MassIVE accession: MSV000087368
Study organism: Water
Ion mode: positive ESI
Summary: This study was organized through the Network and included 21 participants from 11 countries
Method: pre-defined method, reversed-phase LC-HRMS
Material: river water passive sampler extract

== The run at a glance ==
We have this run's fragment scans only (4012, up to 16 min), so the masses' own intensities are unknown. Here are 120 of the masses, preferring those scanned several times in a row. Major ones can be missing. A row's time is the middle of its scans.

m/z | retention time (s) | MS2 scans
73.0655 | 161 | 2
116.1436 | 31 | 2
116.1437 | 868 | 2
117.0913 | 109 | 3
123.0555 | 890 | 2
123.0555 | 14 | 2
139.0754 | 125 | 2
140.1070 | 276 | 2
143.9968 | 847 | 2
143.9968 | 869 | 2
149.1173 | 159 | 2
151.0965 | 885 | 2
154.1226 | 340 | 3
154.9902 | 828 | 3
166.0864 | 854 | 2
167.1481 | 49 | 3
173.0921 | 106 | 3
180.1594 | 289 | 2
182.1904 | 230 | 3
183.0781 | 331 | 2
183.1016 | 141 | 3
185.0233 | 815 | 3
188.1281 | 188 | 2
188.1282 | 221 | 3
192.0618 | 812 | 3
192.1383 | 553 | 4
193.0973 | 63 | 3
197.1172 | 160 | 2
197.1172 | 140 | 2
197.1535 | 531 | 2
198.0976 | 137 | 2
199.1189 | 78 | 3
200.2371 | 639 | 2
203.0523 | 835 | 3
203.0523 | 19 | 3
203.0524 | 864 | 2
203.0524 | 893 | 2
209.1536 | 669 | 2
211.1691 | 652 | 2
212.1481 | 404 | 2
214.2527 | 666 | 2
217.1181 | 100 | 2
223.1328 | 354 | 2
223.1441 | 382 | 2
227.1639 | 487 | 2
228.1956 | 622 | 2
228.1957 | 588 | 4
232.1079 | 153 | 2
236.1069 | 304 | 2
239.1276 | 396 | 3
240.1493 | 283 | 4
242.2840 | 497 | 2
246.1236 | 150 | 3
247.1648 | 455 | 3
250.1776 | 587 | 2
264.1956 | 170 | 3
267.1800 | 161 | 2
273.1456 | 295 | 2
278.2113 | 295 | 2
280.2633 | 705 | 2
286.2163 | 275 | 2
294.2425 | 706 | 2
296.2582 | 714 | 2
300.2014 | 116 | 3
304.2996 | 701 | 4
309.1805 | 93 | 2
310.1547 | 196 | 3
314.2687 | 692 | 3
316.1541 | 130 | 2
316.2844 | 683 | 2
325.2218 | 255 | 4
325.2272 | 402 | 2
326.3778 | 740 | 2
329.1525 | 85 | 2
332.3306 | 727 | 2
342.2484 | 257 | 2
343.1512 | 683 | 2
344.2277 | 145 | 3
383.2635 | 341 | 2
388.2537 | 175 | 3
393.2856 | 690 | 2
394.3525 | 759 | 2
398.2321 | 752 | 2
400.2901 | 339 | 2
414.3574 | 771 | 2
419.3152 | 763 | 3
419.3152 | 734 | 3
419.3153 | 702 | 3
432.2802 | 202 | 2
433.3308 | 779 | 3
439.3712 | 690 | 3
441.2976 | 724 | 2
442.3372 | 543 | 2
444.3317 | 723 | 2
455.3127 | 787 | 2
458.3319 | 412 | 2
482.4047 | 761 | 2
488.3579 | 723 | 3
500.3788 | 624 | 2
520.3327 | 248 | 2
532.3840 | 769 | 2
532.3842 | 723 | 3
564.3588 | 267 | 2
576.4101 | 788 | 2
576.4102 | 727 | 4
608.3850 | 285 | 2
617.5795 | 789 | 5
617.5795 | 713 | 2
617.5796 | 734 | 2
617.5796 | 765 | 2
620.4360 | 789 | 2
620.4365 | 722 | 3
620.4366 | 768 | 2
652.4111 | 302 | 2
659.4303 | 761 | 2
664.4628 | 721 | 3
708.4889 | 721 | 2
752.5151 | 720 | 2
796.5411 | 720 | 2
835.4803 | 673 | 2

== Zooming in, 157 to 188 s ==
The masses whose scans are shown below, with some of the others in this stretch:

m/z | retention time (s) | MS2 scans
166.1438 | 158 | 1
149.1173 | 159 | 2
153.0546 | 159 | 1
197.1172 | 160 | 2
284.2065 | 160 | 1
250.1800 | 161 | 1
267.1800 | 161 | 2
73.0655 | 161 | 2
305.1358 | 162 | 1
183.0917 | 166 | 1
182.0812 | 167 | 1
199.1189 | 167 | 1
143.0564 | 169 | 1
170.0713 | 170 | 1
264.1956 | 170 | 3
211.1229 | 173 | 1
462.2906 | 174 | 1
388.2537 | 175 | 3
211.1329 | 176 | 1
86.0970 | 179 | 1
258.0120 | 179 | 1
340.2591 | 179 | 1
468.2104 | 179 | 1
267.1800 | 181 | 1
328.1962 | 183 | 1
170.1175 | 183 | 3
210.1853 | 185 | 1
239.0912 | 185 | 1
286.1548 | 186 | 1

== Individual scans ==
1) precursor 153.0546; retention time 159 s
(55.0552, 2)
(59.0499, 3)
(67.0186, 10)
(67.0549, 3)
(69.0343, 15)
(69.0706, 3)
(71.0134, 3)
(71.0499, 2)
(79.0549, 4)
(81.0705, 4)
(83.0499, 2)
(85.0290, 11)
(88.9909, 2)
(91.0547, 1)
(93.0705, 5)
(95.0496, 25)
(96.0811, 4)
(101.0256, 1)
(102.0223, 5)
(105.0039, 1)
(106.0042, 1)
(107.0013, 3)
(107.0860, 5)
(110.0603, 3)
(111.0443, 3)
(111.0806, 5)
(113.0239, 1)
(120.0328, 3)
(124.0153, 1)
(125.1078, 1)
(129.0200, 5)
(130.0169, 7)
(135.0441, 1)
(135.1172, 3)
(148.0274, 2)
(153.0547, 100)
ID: Ion formula C8H9O3+; adduct and structure open. Confidence 0.98.
Candidates for C8H8O3 [M+H]+, with the chance of each:
- 3,7-dihydrooxonine-2,6-dione, O=C1C=CCC(=O)OC=CC1, p=14%
- other, p=86%

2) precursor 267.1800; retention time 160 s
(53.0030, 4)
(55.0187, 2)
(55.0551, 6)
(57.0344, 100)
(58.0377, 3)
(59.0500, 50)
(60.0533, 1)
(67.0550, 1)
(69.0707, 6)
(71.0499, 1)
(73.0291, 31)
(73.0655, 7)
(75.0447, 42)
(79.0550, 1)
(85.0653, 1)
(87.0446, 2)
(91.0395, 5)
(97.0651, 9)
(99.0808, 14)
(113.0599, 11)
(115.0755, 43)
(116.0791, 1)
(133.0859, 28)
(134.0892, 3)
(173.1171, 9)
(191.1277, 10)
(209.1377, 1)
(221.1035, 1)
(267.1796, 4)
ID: Likely formula C12H26O6 ([M+H]+, ion C12H27O6+). Confidence 1.00.
Candidates for C12H26O6 [M+H]+, with the chance of each:
- 1-[2,3-bis(2-hydroxypropoxy)propoxy]propan-2-ol, CC(O)COCC(COCC(C)O)OCC(C)O, p=9%
- 3-[2,3-bis(3-hydroxypropoxy)propoxy]propan-1-ol, OCCCOCC(COCCCO)OCCCO, p=6%
- other, p=85%

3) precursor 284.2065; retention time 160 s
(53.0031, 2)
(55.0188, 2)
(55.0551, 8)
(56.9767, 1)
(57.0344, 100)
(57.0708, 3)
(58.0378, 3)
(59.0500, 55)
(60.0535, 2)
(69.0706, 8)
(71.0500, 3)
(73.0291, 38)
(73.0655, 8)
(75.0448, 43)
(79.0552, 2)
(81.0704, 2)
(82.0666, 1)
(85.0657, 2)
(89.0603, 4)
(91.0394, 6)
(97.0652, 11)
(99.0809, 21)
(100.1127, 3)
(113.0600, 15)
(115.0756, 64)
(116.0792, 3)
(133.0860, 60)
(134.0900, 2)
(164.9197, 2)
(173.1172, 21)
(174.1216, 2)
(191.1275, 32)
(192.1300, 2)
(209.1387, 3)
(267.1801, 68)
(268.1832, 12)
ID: Appears at about the same time as scan 2, and together they fit one molecule, C12H26O6, as [M+H]+ there and [M+NH4]+ here. That would make the ion C12H30NO6+.
Candidates for C12H26O6 [M+NH4]+, with the chance of each:
- 1-[2,3-bis(2-hydroxypropoxy)propoxy]propan-2-ol, CC(O)COCC(COCC(C)O)OCC(C)O, p=30%
- 3-[2,3-bis(3-hydroxypropoxy)propoxy]propan-1-ol, OCCCOCC(COCCCO)OCCCO, p=4%
- other, p=66%

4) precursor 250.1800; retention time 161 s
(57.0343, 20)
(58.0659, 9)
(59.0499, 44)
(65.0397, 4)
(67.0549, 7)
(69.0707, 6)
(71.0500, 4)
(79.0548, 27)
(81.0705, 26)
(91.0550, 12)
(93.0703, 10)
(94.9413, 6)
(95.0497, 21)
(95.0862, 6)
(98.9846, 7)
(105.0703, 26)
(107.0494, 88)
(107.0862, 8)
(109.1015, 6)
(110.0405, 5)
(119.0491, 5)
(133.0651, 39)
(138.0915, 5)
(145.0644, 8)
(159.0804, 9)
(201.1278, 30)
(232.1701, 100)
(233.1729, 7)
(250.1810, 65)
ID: Likely formula C15H23NO2 ([M+H]+, ion C15H24NO2+). Confidence 0.95.
Candidates for C15H23NO2 [M+H]+, with the chance of each:
- N,O-Didesvenlafaxine, CNCC(c1ccc(O)cc1)C1(O)CCCCC1, p=41%
- other, p=59%

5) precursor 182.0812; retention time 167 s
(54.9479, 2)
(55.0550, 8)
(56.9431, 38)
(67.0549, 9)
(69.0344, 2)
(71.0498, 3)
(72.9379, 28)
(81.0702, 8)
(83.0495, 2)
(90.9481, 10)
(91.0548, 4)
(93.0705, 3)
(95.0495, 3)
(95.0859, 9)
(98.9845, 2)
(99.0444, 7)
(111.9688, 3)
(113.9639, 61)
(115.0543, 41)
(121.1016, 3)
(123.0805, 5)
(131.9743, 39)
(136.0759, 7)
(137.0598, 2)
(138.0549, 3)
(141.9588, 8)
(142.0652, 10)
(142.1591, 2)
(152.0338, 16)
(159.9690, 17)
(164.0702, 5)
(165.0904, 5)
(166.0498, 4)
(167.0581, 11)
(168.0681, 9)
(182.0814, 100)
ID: Losses from the precursor: CH2O2 to 136.0759. Best ion formula, uncertain: C9H12NO3+. The call may need more than this one scan.

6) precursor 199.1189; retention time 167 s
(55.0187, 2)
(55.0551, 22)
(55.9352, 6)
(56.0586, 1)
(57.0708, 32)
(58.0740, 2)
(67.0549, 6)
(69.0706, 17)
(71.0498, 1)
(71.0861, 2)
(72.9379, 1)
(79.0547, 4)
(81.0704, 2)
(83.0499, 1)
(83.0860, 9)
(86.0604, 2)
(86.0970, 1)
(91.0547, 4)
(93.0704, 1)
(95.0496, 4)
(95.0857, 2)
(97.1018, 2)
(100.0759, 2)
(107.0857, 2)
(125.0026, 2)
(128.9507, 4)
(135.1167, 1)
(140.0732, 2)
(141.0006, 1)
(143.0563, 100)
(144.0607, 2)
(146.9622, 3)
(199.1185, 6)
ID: Likely formula C8H14N4O2 ([M+H]+, ion C8H15N4O2+). Confidence 0.92.

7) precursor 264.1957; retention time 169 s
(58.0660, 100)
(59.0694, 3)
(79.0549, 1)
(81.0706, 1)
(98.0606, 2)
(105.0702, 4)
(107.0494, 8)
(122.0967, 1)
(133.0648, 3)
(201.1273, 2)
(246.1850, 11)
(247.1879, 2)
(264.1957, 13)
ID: C16H25NO2, seen as [M+H]+; assigned to Desvenlafaxine, CN(C)CC(c1ccc(O)cc1)C1(O)CCCCC1. Confidence 0.93. Class: Organooxygen compounds.
Candidates for C16H25NO2 [M+H]+, with the chance of each:
- Desvenlafaxine, CN(C)CC(c1ccc(O)cc1)C1(O)CCCCC1, p=93%
- other, p=7%

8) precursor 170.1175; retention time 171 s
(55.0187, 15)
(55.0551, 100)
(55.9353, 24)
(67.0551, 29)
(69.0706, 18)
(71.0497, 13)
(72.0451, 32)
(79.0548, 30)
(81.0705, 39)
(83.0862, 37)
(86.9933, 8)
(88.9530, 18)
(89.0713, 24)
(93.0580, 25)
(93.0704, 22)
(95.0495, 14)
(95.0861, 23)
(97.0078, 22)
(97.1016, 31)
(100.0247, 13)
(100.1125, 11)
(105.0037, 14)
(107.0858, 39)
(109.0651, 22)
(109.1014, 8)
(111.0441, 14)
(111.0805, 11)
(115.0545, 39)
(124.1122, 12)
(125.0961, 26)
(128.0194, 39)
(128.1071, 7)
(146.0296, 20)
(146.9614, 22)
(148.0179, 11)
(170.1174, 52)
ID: Losses from the precursor: CH3NO to 125.0961, C3H9N to 111.0441, C2H5NO2 to 95.0861, C3H9NO2 to 79.0548. Likely formula C9H15NO2 ([M+H]+, ion C9H16NO2+). Confidence 0.74.

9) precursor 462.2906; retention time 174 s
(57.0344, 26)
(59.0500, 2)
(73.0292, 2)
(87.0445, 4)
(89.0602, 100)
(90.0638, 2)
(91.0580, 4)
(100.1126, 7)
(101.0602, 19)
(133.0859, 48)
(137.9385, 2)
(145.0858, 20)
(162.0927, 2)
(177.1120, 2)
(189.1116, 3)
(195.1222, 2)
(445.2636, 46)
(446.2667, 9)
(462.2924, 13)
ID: Likely formula C19H40O11 ([M+NH4]+, ion C19H44NO11+). Confidence 0.98. Class: Glycerolipids.
Candidates for C19H40O11 [M+NH4]+, with the chance of each:
- OCCOCCOCCOCCOCC(O)COCCOCCOCCOCCO (in silico), p=14%
- OCCOCCOCCOCCOCCOCCOCCOCCOCC(O)CO (in silico), p=3%
- other, p=83%

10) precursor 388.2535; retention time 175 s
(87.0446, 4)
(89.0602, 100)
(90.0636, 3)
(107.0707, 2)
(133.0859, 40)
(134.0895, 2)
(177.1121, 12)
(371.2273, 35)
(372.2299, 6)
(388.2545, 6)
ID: C16H34O9, seen as [M+NH4]+; assigned to Octaethylene glycol, OCCOCCOCCOCCOCCOCCOCCOCCO. Confidence 0.91. Class: Organooxygen compounds.
Candidates for C16H34O9 [M+NH4]+, with the chance of each:
- Octaethylene glycol, OCCOCCOCCOCCOCCOCCOCCOCCO, p=91%
- other, p=9%

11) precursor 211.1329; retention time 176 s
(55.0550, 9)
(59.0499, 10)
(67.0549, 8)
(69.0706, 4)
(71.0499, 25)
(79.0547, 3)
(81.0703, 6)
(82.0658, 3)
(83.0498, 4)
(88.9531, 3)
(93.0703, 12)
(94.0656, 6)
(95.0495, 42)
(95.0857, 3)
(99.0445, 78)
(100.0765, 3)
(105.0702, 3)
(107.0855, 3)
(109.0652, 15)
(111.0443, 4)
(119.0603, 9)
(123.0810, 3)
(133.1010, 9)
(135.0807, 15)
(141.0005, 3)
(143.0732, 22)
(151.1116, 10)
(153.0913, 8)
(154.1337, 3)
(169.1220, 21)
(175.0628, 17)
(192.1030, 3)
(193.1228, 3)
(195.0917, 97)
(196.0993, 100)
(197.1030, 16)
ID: Losses from the precursor: C2H2O to 169.1220. Likely formula C12H18O3 ([M+H]+, ion C12H19O3+).

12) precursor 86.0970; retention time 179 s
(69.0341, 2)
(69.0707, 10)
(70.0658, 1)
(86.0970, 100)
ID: Ion formula C5H12N+; adduct and structure open. Confidence 0.91.

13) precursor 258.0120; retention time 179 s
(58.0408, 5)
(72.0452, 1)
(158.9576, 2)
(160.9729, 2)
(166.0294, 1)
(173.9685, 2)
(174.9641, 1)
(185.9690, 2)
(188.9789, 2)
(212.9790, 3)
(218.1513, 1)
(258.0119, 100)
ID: Reads as inorganic or metal-containing ion. Confidence 0.80.

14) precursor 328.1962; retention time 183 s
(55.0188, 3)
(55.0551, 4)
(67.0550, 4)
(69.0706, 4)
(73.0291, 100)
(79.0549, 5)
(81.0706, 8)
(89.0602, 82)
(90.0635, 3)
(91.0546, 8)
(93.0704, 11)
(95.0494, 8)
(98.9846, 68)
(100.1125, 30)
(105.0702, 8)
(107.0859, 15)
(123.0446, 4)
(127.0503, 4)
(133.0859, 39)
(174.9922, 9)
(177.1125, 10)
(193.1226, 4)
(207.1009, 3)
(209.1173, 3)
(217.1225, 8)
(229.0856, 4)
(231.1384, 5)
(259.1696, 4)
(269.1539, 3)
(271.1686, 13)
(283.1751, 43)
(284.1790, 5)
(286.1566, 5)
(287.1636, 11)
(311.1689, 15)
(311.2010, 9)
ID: Losses from the precursor: CH3NO to 283.1751. Best ion formula, uncertain: C13H30NO8+. Confidence 0.88.

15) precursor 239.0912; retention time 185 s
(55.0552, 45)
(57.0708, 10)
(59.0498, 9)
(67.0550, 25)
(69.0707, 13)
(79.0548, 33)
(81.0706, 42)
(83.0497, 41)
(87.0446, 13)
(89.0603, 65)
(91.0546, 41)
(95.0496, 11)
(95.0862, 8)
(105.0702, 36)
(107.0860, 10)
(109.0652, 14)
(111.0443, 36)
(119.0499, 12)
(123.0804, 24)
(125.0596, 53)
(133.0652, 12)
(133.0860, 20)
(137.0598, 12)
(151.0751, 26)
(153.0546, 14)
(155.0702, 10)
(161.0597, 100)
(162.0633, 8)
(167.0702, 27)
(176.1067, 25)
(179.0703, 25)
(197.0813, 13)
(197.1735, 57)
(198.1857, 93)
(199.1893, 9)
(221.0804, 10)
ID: Likely formula C12H14O5 ([M+H]+, ion C12H15O5+). Confidence 0.98.

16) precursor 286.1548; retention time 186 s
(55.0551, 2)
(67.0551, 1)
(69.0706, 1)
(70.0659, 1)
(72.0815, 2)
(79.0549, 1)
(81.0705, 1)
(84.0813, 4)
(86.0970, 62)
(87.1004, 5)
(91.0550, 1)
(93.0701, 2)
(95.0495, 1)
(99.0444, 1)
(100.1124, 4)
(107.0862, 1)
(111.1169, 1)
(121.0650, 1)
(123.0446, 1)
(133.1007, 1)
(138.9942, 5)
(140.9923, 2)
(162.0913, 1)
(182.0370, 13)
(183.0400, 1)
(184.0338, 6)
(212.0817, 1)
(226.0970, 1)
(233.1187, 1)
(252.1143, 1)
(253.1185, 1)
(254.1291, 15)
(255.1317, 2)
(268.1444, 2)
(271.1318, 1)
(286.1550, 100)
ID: Best ion formula, uncertain: C16H20N3O2+. Confidence 0.62.

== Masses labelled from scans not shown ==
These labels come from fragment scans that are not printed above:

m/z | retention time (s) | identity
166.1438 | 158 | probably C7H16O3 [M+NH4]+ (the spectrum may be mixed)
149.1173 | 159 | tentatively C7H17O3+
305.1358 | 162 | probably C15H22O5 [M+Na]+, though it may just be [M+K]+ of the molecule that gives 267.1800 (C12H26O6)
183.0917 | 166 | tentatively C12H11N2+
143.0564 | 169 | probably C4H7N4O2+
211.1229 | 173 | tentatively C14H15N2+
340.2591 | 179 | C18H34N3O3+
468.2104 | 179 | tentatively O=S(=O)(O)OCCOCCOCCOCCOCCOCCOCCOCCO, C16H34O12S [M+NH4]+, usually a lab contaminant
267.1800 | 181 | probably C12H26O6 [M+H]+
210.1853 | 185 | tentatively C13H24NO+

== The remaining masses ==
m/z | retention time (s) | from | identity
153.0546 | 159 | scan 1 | C8H9O3+
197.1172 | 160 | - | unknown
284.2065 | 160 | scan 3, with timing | probably [M+NH4]+ of the molecule that gives 267.1800 (C12H26O6)
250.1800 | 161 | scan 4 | probably C15H23NO2 [M+H]+
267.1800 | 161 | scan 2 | probably C12H26O6 [M+H]+
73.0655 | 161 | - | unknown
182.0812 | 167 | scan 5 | tentatively C9H12NO3+
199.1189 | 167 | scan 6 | probably C8H14N4O2 [M+H]+
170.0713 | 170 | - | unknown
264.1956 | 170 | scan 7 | Desvenlafaxine, C16H25NO2 [M+H]+
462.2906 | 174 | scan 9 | probably C19H40O11 [M+NH4]+, in a PEG-type series, so probably a contaminant
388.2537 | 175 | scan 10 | Octaethylene glycol, C16H34O9 [M+NH4]+, usually a lab contaminant
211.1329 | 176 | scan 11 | probably C12H18O3 [M+H]+
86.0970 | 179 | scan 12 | C5H12N+
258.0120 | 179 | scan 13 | probably an inorganic or metal-containing ion
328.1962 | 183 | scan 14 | tentatively C13H30NO8+
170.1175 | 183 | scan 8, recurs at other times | probably C9H15NO2 [M+H]+ (perhaps background, or a peak's tail)
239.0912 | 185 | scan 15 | probably C12H14O5 [M+H]+
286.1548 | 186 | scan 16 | tentatively C16H20N3O2+

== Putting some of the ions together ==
- At 161 s, 2 masses probably come from one molecule, C12H26O6: 267.1800 [M+H]+ and 284.2065 [M+NH4]+.